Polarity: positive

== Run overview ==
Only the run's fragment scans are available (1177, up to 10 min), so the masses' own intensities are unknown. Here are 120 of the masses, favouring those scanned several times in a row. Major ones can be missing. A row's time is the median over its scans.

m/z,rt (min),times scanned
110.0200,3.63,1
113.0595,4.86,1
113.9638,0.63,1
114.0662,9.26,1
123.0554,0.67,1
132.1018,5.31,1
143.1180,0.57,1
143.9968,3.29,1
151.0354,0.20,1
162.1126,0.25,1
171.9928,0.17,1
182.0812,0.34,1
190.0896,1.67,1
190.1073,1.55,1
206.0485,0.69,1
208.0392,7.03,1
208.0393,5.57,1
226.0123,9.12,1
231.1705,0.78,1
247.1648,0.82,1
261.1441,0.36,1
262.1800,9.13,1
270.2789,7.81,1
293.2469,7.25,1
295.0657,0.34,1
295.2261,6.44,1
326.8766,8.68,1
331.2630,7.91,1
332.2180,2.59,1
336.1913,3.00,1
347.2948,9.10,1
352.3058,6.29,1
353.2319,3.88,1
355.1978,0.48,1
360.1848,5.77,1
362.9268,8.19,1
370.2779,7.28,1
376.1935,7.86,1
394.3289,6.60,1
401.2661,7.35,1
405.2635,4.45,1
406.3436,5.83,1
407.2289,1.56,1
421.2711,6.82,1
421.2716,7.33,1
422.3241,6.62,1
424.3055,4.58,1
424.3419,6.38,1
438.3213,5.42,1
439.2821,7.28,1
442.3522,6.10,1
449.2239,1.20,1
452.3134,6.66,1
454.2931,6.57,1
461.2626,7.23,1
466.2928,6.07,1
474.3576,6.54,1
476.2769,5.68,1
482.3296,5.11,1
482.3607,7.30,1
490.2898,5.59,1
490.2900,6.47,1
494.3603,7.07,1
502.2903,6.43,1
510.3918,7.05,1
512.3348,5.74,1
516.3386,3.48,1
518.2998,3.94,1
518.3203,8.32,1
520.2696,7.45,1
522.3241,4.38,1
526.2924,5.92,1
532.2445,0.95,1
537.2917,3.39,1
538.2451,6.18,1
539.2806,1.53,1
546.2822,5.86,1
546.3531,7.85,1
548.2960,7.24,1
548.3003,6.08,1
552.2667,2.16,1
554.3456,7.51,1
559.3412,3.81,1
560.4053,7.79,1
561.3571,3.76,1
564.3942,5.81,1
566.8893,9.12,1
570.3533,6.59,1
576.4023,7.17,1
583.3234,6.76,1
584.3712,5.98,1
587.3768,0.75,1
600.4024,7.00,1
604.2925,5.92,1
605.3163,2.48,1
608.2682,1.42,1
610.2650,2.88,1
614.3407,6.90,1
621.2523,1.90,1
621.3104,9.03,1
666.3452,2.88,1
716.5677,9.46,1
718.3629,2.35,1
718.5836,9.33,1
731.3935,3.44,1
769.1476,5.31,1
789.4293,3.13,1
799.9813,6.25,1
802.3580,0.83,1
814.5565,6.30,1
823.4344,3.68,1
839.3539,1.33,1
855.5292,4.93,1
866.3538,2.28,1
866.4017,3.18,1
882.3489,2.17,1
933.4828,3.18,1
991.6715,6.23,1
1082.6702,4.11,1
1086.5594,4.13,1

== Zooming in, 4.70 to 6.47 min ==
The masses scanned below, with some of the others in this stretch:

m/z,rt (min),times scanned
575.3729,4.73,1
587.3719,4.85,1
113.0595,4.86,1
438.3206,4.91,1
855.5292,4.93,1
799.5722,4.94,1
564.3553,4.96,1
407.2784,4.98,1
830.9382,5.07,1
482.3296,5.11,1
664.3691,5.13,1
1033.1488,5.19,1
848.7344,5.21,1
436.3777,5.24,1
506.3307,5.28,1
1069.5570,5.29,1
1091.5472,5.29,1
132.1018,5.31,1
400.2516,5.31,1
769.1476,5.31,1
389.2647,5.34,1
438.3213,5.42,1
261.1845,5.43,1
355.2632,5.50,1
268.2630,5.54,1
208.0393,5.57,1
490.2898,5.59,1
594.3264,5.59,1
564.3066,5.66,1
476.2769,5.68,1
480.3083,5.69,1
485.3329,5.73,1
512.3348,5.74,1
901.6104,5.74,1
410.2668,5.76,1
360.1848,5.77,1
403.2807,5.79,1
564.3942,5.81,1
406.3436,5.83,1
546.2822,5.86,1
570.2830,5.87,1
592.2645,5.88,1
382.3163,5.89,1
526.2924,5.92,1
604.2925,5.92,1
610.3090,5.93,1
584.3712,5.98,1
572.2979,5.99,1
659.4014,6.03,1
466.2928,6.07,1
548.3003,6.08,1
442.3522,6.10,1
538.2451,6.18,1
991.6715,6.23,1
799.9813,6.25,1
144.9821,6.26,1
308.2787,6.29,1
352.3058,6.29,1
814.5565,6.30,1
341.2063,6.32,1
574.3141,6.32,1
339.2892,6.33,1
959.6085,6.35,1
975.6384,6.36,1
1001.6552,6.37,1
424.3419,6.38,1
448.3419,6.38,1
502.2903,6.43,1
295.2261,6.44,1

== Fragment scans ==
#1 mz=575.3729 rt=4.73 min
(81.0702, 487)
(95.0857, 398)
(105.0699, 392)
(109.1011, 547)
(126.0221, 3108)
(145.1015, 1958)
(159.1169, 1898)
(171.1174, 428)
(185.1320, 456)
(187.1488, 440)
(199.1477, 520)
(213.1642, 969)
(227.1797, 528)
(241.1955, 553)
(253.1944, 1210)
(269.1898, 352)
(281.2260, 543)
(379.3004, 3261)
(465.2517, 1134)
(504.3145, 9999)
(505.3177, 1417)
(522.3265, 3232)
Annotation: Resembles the [M+NH4]+ spectrum of trihydroxycholestanoic acid (CC(CCCC(C)C1CCC2C3C(O)CC4CC(O)CCC4(C)C3CC(O)C12C)C(=O)O, m/z 468.3684); the precursor differs by +C2H5NO2S. Likely C29H51NO7S, observed as [M+NH4]+. The scaffold is a hypothesis.
Annotated peaks: 522.3265: C29H48NO5S+; 504.3145: C29H46NO4S+; 253.1944: C19H25+; 241.1955: C18H25+; 227.1797: C17H23+; 213.1642: C16H21+; 199.1477: C15H19+; 187.1488: C14H19+; 185.1320: C14H17+; 171.1174: C13H15+; 159.1169: C12H15+; 145.1015: C11H13+; 109.1011: C8H13+; 105.0699: C8H9+; 95.0857: C7H11+; 81.0702: C6H9+

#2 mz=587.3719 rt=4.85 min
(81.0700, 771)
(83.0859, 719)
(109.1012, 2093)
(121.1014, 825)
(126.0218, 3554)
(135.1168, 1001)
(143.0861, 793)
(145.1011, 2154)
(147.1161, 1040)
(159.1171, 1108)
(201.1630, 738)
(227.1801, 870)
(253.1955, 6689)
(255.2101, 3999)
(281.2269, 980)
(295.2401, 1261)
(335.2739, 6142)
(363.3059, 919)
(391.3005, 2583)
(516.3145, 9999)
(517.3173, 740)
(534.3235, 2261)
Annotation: Likely formula C30H51NO7S ([M+NH4]+, ion C30H55N2O7S+). Class: Steroids and steroid derivatives.
Candidates for C30H51NO7S [M+NH4]+, with the chance of each: CC(C=CC(C)C1CCC2C3C(O)CC4CC(O)CCC4(C)C3CC(O)C12C)C(C)C(=O)NCCS(=O)(=O)O (in silico) (11%); something else (89%)
Annotated peaks: 534.3235: C30H48NO5S+; 516.3145: C30H46NO4S+; 335.2739: C17H39N2O2S+; 281.2269: C21H29+; 255.2101: C19H27+; 253.1955: C19H25+; 227.1801: C17H23+; 201.1630: C15H21+; 159.1171: C12H15+; 147.1161: C11H15+; 145.1011: C11H13+; 143.0861: C11H11+; 135.1168: C10H15+; 126.0218: C2H8NO3S+; 121.1014: C9H13+; 109.1012: C8H13+; 83.0859: C6H11+; 81.0700: C6H9+

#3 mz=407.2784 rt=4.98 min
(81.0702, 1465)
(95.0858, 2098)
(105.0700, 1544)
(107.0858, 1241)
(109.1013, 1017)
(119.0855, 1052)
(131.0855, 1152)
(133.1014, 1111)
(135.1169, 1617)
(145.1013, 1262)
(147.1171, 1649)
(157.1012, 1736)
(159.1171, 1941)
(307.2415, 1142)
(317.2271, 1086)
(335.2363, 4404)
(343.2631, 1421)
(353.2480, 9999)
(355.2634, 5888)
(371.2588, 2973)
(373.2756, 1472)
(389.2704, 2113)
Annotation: [M+H]+ of C24H38O5; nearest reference CC(CCC(=O)O)C1CCC2C3C(=O)C(O)C4CC(O)CCC4(C)C3CCC12C, or a close isomer.
Annotated peaks: 389.2704: C24H37O4+; 371.2588: C24H35O3+; 353.2480: C24H33O2+; 343.2631: C23H35O2+; 335.2363: C24H31O+; 317.2271: C24H29+; 307.2415: C23H31+; 159.1171: C12H15+; 157.1012: C12H13+; 147.1171: C11H15+; 145.1013: C11H13+; 135.1169: C10H15+; 133.1014: C10H13+; 131.0855: C10H11+; 119.0855: C9H11+; 109.1013: C8H13+; 107.0858: C8H11+; 105.0700: C8H9+; 95.0858: C7H11+; 81.0702: C6H9+

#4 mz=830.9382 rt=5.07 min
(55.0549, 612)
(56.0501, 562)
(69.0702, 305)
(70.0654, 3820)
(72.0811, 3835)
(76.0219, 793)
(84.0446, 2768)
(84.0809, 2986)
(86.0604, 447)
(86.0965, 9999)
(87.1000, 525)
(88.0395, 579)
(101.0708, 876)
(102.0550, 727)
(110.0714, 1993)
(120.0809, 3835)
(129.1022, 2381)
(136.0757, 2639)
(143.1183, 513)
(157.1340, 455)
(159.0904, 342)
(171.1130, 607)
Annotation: Low-mass fragments fit 171.1130 C8H15N2O2+, 143.1183 C7H15N2O+, 136.0757 C8H10NO+, 129.1022 C6H13N2O+, 120.0809 C8H10N+, 110.0714 C5H8N3+, 102.0550 C4H8NO2+, 101.0708 C4H9N2O+, 88.0395 C3H6NO2+, 86.0965 C5H12N+, 84.0809 C5H10N+, 84.0446 C4H6NO+, 72.0811 C4H10N+, 70.0654 C4H8N+, 56.0501 C3H6N+, 55.0549 C4H7+. Commonly read as 136.0757 (tyrosine immonium), 120.0809 (phenylalanine immonium), 110.0714 (histidine immonium), though other structures fit.

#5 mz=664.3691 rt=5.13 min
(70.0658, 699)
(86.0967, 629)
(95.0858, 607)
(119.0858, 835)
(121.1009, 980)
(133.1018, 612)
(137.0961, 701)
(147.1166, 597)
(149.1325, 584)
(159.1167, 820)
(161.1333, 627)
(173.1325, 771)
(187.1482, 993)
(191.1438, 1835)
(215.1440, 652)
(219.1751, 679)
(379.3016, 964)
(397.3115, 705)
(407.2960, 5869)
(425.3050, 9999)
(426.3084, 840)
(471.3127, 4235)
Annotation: The ion is C35H54NO11+.
Annotated peaks: 425.3050: C28H41O3+; 407.2960: C28H39O2+; 397.3115: C27H41O2+; 219.1751: C15H23O+; 215.1440: C15H19O+; 191.1438: C13H19O+; 187.1482: C14H19+; 173.1325: C13H17+; 161.1333: C12H17+; 159.1167: C12H15+; 149.1325: C11H17+; 147.1166: C11H15+; 137.0961: C9H13O+; 133.1018: C10H13+; 121.1009: C9H13+; 119.0858: C9H11+; 95.0858: C7H11+

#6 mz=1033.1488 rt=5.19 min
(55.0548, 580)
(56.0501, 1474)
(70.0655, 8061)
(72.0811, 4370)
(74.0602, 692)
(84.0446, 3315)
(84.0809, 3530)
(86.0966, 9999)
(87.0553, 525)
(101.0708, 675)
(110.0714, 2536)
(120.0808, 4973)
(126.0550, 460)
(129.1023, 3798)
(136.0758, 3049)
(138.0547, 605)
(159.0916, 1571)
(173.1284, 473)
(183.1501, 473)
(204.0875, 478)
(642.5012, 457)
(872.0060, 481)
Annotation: Low-mass fragments fit 159.0916 C10H11N2+, 136.0758 C8H10NO+, 129.1023 C6H13N2O+, 120.0808 C8H10N+, 110.0714 C5H8N3+, 101.0708 C4H9N2O+, 87.0553 C3H7N2O+, 86.0966 C5H12N+, 84.0809 C5H10N+, 84.0446 C4H6NO+, 74.0602 C3H8NO+, 72.0811 C4H10N+, 70.0655 C4H8N+, 56.0501 C3H6N+, 55.0548 C4H7+. Commonly read as 159.0916 (tryptophan immonium), 136.0758 (tyrosine immonium), 120.0808 (phenylalanine immonium), though other structures fit.

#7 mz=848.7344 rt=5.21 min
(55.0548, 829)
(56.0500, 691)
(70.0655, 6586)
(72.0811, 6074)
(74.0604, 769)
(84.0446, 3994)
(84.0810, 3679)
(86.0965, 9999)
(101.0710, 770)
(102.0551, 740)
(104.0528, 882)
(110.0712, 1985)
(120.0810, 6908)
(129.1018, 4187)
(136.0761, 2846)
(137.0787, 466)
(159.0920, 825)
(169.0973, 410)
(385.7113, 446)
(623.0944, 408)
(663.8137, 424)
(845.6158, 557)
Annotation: Low-mass fragments fit 159.0920 C10H11N2+, 136.0761 C8H10NO+, 120.0810 C8H10N+, 110.0712 C5H8N3+, 102.0551 C4H8NO2+, 101.0710 C4H9N2O+, 86.0965 C5H12N+, 84.0810 C5H10N+, 84.0446 C4H6NO+, 74.0604 C3H8NO+, 72.0811 C4H10N+, 70.0655 C4H8N+, 56.0500 C3H6N+, 55.0548 C4H7+. Commonly read as 136.0761 (tyrosine immonium), 120.0810 (phenylalanine immonium), 110.0712 (histidine immonium), though other structures fit.

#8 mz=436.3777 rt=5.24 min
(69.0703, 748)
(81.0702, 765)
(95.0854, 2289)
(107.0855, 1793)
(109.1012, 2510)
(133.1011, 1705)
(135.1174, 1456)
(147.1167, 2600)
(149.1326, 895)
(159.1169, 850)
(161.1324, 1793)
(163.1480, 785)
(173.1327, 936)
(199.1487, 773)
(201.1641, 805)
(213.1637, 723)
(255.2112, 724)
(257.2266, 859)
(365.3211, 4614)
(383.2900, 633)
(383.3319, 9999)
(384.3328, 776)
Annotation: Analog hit: trihydroxycholestanoic acid | CC(CCCC(C)C1CCC2C3C(O)CC4CC(O)CCC4(C)C3CC(O)C12C)C(=O)O | [M+NH4]+ | delta -31.9898 | -O2. Ion C27H50NO3+, neutral C27H46O3. The formula is firmer than the structure.
Annotated peaks: 383.3319: C27H43O+; 365.3211: C27H41+; 213.1637: C16H21+; 201.1641: C15H21+; 199.1487: C15H19+; 173.1327: C13H17+; 161.1324: C12H17+; 159.1169: C12H15+; 147.1167: C11H15+; 135.1174: C10H15+; 133.1011: C10H13+; 109.1012: C8H13+; 107.0855: C8H11+; 95.0854: C7H11+; 81.0702: C6H9+

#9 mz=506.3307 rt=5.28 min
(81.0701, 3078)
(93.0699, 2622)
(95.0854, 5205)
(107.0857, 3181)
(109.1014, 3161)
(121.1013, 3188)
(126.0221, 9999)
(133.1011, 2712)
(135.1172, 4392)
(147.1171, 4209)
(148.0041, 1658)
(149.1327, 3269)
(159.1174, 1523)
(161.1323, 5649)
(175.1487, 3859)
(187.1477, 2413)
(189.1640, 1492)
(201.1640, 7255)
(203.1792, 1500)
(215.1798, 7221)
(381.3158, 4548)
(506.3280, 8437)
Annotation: [M+H-2H2O]+ of C29H51NO6S; a weak lead is 3alpha,7alpha-dihydroxy-5beta-cholestan-26-oyl taurine, CC(CCCC(C)C1CCC2C3C(O)CC4CC(O)CCC4(C)C3CCC12C)C(=O)NCCS(=O)(=O)O or something close to it. Class: Steroids and steroid derivatives.
Candidates for C29H51NO6S [M+H-2H2O]+, with the chance of each: 3alpha,7alpha-dihydroxy-5beta-cholestan-26-oyl taurine, CC(CCCC(C)C1CCC2C3C(O)CC4CC(O)CCC4(C)C3CCC12C)C(=O)NCCS(=O)(=O)O (39%); something else (61%)
Annotated peaks: 506.3280: C29H48NO4S+ (precursor); 381.3158: C27H41O+; 215.1798: C16H23+; 203.1792: C15H23+; 201.1640: C15H21+; 189.1640: C14H21+; 187.1477: C14H19+; 175.1487: C13H19+; 161.1323: C12H17+; 159.1174: C12H15+; 149.1327: C11H17+; 147.1171: C11H15+; 135.1172: C10H15+; 133.1011: C10H13+; 126.0221: C2H8NO3S+; 121.1013: C9H13+; 109.1014: C8H13+; 107.0857: C8H11+; 95.0854: C7H11+; 93.0699: C7H9+; 81.0701: C6H9+

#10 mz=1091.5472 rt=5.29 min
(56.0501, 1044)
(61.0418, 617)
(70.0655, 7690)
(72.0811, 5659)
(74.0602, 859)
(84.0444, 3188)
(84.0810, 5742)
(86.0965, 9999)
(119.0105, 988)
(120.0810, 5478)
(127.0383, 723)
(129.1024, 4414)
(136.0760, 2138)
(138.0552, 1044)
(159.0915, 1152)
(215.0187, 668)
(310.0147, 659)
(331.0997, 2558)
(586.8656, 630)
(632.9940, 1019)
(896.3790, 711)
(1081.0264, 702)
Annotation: Low-mass fragments fit 159.0915 C10H11N2+, 138.0552 C7H8NO2+, 136.0760 C8H10NO+, 129.1024 C6H13N2O+, 120.0810 C8H10N+, 86.0965 C5H12N+, 84.0810 C5H10N+, 84.0444 C4H6NO+, 74.0602 C3H8NO+, 72.0811 C4H10N+, 70.0655 C4H8N+, 56.0501 C3H6N+. Commonly read as 136.0760 (tyrosine immonium), 120.0810 (phenylalanine immonium), 86.0965 (leucine or isoleucine immonium), though other structures fit.

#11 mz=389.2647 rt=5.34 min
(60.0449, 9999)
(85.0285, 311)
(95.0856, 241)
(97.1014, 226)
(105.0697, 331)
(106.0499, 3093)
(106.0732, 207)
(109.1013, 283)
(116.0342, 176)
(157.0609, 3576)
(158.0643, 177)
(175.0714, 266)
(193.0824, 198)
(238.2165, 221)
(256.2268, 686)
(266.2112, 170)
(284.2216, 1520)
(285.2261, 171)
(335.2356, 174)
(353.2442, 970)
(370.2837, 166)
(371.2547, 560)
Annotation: Likely formula C19H36N2O6 ([M+H]+, ion C19H37N2O6+). Class: Carboxylic acids and derivatives.
Candidates for C19H36N2O6 [M+H]+, with the chance of each: CC(C)CCCCCCCCCC(=O)NC(CO)C(=O)NC(CO)C(=O)O (in silico) (14%); CCCCCCCCCCCCC(=O)NC(CO)C(=O)NC(CO)C(=O)O (in silico) (7%); something else (79%)
Annotated peaks: 371.2547: C19H35N2O5+; 353.2442: C19H33N2O4+; 284.2216: C16H30NO3+; 256.2268: C15H30NO2+; 157.0609: C6H9N2O3+; 106.0499: C3H8NO3+; 60.0449: C2H6NO+

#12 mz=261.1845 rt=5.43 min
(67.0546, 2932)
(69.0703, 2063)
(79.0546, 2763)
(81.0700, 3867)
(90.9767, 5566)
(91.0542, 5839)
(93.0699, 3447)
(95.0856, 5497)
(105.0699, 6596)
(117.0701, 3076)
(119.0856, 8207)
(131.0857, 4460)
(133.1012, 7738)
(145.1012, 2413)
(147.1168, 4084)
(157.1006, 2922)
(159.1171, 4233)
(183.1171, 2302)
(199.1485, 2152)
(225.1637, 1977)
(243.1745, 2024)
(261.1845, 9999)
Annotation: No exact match. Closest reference: FA 20:4;O ([M+H-H2O]+ 303.2319), shifted by -42.0470 (-C3H6). That gives C17H25O2+. Treat the relationship as a lead only.
Annotated peaks: 261.1845: C17H25O2+ (precursor); 243.1745: C17H23O+; 225.1637: C17H21+; 183.1171: C14H15+; 159.1171: C12H15+; 157.1006: C12H13+; 147.1168: C11H15+; 145.1012: C11H13+; 133.1012: C10H13+; 131.0857: C10H11+; 119.0856: C9H11+; 117.0701: C9H9+; 105.0699: C8H9+; 95.0856: C7H11+; 93.0699: C7H9+; 91.0542: C7H7+; 81.0700: C6H9+; 79.0546: C6H7+; 69.0703: C5H9+; 67.0546: C5H7+

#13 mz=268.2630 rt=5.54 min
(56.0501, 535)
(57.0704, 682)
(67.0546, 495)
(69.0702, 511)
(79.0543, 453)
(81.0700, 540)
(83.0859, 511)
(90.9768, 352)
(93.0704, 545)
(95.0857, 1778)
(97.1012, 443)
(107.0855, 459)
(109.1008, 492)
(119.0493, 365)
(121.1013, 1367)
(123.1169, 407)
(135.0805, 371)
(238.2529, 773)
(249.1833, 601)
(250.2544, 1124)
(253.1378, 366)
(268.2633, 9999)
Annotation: The ion is C17H34NO+.
Annotated peaks: 268.2633: C17H34NO+ (precursor); 238.2529: C16H32N+; 123.1169: C9H15+; 121.1013: C9H13+; 109.1008: C8H13+; 107.0855: C8H11+; 97.1012: C7H13+; 95.0857: C7H11+; 93.0704: C7H9+; 83.0859: C6H11+; 81.0700: C6H9+; 79.0543: C6H7+; 69.0702: C5H9+; 67.0546: C5H7+; 57.0704: C4H9+; 56.0501: C3H6N+

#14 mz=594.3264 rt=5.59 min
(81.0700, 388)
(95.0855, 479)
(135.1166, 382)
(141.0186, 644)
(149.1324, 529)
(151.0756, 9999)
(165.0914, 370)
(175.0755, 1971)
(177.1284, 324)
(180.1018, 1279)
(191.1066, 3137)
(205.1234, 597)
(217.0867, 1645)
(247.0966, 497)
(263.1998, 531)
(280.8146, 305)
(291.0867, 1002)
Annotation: Likely formula C31H44O10 ([M+NH4]+, ion C31H48NO10+).
Annotated peaks: 291.0867: C15H15O6+; 263.1998: C17H27O2+; 247.0966: C14H15O4+; 217.0867: C13H13O3+; 205.1234: C13H17O2+; 191.1066: C12H15O2+; 180.1018: C10H14NO2+; 175.0755: C11H11O2+; 151.0756: C9H11O2+; 149.1324: C11H17+; 141.0186: C6H5O4+; 95.0855: C7H11+

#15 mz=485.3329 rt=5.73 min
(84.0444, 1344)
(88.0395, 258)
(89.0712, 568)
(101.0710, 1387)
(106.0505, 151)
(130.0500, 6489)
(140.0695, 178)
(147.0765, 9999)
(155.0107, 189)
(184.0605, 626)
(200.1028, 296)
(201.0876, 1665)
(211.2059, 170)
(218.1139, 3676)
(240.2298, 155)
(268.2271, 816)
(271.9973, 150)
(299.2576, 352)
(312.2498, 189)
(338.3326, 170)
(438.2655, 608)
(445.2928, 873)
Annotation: Likely formula C24H44N4O6 ([M+H]+, ion C24H45N4O6+).
Candidates for C24H44N4O6 [M+H]+, with the chance of each: CCCCCCCCCCCCCC(=O)NCC(=O)NC(C)C(=O)NC(CCC(N)=O)C(=O)O (49%); something else (51%)
Annotated peaks: 268.2271: C16H30NO2+; 218.1139: C8H16N3O4+; 201.0876: C8H13N2O4+; 184.0605: C8H10NO4+; 147.0765: C5H11N2O3+; 130.0500: C5H8NO3+; 101.0710: C4H9N2O+; 89.0712: C3H9N2O+; 84.0444: C4H6NO+

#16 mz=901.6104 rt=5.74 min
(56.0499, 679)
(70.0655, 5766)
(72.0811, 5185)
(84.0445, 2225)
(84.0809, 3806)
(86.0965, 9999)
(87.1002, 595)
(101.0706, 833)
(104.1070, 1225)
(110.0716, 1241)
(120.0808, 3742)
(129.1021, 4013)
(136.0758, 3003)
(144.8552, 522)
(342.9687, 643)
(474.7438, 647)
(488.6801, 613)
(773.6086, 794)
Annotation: Low-mass fragments fit 136.0758 C8H10NO+, 129.1021 C6H13N2O+, 120.0808 C8H10N+, 110.0716 C5H8N3+, 104.1070 C5H14NO+, 101.0706 C4H9N2O+, 86.0965 C5H12N+, 84.0809 C5H10N+, 84.0445 C4H6NO+, 72.0811 C4H10N+, 70.0655 C4H8N+, 56.0499 C3H6N+. Commonly read as 136.0758 (tyrosine immonium), 120.0808 (phenylalanine immonium), 86.0965 (leucine or isoleucine immonium), though other structures fit.

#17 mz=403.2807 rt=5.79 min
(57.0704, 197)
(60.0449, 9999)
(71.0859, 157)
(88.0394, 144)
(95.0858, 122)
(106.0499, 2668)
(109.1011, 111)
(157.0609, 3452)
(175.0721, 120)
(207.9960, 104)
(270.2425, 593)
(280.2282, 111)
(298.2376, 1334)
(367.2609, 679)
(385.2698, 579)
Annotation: Likely formula C20H38N2O6 ([M+H]+, ion C20H39N2O6+). Class: Carboxylic acids and derivatives.
Candidates for C20H38N2O6 [M+H]+, with the chance of each: CCCCCCCCCCCCCC(=O)NC(CO)C(=O)NC(CO)C(=O)O (in silico) (15%); CC(C)CCCCCCCCCCC(=O)NC(CO)C(=O)NC(CO)C(=O)O (in silico) (3%); something else (82%)
Annotated peaks: 385.2698: C20H37N2O5+; 367.2609: C20H35N2O4+; 298.2376: C17H32NO3+; 270.2425: C16H32NO2+; 157.0609: C6H9N2O3+; 106.0499: C3H8NO3+; 60.0449: C2H6NO+

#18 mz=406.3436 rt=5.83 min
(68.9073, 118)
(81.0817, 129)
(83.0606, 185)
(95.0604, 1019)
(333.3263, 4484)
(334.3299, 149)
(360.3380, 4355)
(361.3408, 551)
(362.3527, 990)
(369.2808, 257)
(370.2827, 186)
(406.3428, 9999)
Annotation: Likely formula C24H43N3O2 ([M+H]+, ion C24H44N3O2+).
Annotated peaks: 406.3428: C24H44N3O2+ (precursor); 362.3527: C23H44N3+; 360.3380: C23H42N3+; 333.3263: C22H41N2+; 95.0604: C5H7N2+; 83.0606: C4H7N2+

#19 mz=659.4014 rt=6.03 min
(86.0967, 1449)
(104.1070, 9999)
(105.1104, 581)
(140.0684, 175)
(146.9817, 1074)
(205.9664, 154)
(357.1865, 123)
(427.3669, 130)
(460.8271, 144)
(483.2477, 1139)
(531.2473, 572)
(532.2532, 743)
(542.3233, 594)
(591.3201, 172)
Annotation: Low-mass fragments fit 104.1070 C5H14NO+, 86.0967 C5H12N+. Commonly read as 104.1070 (choline), though other structures fit.

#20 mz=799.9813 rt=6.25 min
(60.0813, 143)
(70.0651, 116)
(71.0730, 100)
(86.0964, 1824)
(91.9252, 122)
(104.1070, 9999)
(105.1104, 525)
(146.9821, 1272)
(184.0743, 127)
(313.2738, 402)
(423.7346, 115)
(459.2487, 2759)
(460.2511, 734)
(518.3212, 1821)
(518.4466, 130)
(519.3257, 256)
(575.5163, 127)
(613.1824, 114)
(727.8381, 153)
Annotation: Low-mass fragments fit 104.1070 C5H14NO+, 86.0964 C5H12N+. Commonly read as 104.1070 (choline), though other structures fit.

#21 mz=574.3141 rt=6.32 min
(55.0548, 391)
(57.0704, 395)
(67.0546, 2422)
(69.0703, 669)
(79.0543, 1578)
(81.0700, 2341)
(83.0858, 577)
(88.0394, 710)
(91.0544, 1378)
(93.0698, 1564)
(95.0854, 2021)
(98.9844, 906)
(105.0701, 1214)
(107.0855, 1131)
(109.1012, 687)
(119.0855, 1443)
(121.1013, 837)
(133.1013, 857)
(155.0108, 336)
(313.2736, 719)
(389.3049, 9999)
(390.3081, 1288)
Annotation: The ion is C28H49NO9P+. Class: Glycerophospholipids.
Annotated peaks: 389.3049: C25H41O3+; 313.2736: C19H37O3+; 133.1013: C10H13+; 121.1013: C9H13+; 119.0855: C9H11+; 109.1012: C8H13+; 107.0855: C8H11+; 105.0701: C8H9+; 98.9844: H4O4P+; 95.0854: C7H11+; 93.0698: C7H9+; 91.0544: C7H7+; 88.0394: C3H6NO2+; 83.0858: C6H11+; 81.0700: C6H9+; 79.0543: C6H7+; 69.0703: C5H9+; 67.0546: C5H7+

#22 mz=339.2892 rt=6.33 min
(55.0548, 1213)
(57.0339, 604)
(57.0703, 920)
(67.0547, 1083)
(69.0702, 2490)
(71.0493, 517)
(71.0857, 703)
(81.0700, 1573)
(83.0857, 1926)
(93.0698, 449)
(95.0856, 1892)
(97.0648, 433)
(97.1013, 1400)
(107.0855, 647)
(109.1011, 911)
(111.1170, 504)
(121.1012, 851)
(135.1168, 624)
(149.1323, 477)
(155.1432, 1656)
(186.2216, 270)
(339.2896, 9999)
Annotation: The ion is C21H39O3+. Class: Glycerolipids.
Annotated peaks: 339.2896: C21H39O3+ (precursor); 155.1432: C10H19O+; 149.1323: C11H17+; 135.1168: C10H15+; 121.1012: C9H13+; 111.1170: C8H15+; 109.1011: C8H13+; 107.0855: C8H11+; 97.1013: C7H13+; 97.0648: C6H9O+; 95.0856: C7H11+; 93.0698: C7H9+; 83.0857: C6H11+; 81.0700: C6H9+; 71.0857: C5H11+; 71.0493: C4H7O+; 69.0702: C5H9+; 67.0547: C5H7+; 57.0703: C4H9+; 57.0339: C3H5O+; 55.0548: C4H7+

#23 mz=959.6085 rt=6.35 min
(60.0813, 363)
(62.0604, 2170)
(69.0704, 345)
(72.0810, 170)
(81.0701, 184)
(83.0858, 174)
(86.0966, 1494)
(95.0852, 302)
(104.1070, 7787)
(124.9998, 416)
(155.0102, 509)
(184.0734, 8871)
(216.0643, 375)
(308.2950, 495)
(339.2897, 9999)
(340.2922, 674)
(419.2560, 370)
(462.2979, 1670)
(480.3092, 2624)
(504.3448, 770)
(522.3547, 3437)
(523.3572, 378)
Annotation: A weak lead: LPE 18:1, C23H46NO7P, [2M+H]+. Another ion of the same compound would help confirm this.
Annotated peaks: 504.3448: C26H51NO6P+; 462.2979: C23H45NO6P+; 339.2897: C21H39O3+; 308.2950: C20H38NO+; 184.0734: C5H15NO4P+; 155.0102: C3H8O5P+; 124.9998: C2H6O4P+; 104.1070: C5H14NO+; 86.0966: C5H12N+; 62.0604: C2H8NO+

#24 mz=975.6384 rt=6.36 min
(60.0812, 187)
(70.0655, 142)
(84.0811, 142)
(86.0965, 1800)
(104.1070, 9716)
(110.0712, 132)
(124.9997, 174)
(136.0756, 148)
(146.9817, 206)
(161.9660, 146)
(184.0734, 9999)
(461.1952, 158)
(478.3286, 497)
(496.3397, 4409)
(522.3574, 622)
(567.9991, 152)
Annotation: Low-mass fragments fit 104.1070 C5H14NO+, 86.0965 C5H12N+. Commonly read as 104.1070 (choline), though other structures fit.

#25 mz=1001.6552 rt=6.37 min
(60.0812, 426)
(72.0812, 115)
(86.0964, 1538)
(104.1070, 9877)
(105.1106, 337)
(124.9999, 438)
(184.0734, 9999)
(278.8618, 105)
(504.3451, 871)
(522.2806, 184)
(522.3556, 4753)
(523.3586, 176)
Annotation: Low-mass fragments fit 104.1070 C5H14NO+, 86.0964 C5H12N+. Commonly read as 104.1070 (choline), though other structures fit.

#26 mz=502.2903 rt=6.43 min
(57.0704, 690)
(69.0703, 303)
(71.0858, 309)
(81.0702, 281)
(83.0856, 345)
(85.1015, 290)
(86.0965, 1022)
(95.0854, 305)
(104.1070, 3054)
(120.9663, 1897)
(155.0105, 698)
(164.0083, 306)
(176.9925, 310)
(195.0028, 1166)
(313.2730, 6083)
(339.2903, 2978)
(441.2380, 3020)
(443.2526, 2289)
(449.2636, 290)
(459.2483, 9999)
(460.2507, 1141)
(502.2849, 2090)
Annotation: Appears at about the same time as scan 23, and together they fit one molecule, C23H46NO7P, as [2M+H]+ there and [M+Na]+ here. C23H46NO7P, [M+Na]+: LPE 18:1 or an isomer (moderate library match).
Annotated peaks: 502.2849: C23H46NNaO7P+ (precursor); 459.2483: C21H41NaO7P+; 441.2380: C21H39NaO6P+; 339.2903: C21H39O3+; 195.0028: C3H9NaO6P+; 176.9925: C3H7NaO5P+; 164.0083: C2H8NNaO4P+; 95.0854: C7H11+; 85.1015: C6H13+; 83.0856: C6H11+; 81.0702: C6H9+

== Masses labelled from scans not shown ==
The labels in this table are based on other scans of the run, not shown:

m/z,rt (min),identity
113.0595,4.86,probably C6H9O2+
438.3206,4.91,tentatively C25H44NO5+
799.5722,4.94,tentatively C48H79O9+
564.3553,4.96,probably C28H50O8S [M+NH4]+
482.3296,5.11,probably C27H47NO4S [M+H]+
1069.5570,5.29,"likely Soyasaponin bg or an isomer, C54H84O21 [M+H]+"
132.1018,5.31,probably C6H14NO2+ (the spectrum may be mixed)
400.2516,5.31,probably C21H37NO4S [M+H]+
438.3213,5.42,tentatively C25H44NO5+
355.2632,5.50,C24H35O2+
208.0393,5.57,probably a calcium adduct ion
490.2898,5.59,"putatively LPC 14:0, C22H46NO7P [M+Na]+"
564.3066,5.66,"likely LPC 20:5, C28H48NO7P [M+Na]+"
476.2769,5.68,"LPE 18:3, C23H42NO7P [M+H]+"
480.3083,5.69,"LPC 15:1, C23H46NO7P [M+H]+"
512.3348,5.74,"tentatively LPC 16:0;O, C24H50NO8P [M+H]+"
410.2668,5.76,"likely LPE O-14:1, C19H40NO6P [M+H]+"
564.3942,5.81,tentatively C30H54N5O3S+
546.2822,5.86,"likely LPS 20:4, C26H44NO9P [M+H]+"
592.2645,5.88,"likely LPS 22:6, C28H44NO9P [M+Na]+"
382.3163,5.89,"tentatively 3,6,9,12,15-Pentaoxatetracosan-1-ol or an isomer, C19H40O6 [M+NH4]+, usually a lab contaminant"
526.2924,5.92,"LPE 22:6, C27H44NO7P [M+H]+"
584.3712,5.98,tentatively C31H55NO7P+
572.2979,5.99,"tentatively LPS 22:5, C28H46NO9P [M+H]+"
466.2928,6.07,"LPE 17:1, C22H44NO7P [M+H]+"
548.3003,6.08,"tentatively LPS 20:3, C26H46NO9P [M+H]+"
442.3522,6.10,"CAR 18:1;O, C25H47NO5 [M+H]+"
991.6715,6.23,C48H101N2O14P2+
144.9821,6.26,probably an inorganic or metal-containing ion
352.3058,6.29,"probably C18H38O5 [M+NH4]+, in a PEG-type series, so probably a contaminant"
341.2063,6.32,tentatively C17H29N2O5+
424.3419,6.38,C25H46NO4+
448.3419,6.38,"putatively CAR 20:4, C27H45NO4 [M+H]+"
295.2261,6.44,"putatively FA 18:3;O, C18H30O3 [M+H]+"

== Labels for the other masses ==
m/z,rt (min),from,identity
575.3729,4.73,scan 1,probably C29H51NO7S [M+NH4]+
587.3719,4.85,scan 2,probably C30H51NO7S [M+NH4]+
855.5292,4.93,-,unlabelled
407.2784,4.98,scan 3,"tentatively CC(CCC(=O)O)C1CCC2C3C(=O)C(O)C4CC(O)CCC4(C)C3CCC12C or an isomer, C24H38O5 [M+H]+"
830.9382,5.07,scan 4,unlabelled
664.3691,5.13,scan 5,C35H54NO11+
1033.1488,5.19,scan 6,unlabelled
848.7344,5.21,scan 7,unlabelled
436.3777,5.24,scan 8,probably C27H46O3 [M+NH4]+
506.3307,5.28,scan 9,"tentatively 3alpha,7alpha-dihydroxy-5beta-cholestan-26-oyl taurine or an isomer, C29H51NO6S [M+H-2H2O]+"
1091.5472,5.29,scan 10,unlabelled
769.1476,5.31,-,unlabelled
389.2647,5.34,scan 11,probably C19H36N2O6 [M+H]+
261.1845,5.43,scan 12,C17H25O2+
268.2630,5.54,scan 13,C17H34NO+
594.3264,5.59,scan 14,probably C31H44O10 [M+NH4]+
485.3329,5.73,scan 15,probably C24H44N4O6 [M+H]+
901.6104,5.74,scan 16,unlabelled
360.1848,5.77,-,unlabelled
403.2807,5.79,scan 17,probably C20H38N2O6 [M+H]+
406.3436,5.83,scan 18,probably C24H43N3O2 [M+H]+
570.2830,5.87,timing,probably [M+H]+ of the molecule that gives 592.2645 (likely LPS 22:6)
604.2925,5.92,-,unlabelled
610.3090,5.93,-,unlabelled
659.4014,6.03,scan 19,unlabelled
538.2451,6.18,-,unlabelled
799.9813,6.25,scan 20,unlabelled
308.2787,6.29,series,"probably a PEG-type polymer or detergent, in a series with steps of C2H4O"
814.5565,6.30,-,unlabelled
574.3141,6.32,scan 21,C28H49NO9P+
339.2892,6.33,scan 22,C21H39O3+
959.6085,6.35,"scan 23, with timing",probably [2M+H]+ of the molecule that gives 502.2903 (tentatively LPE 18:1 or an isomer)
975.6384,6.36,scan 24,unlabelled
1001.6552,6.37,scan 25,unlabelled
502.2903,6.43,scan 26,"tentatively LPE 18:1 or an isomer, C23H46NO7P [M+Na]+"

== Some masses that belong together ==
- At 5.88 min, 2 masses probably come from one molecule, likely LPS 22:6 (C28H44NO9P): 592.2645 [M+Na]+ and 570.2830 [M+H]+.
- At 6.43 min, 2 masses probably come from one molecule, tentatively LPE 18:1 or an isomer (C23H46NO7P): 502.2903 [M+Na]+ and 959.6085 [2M+H]+.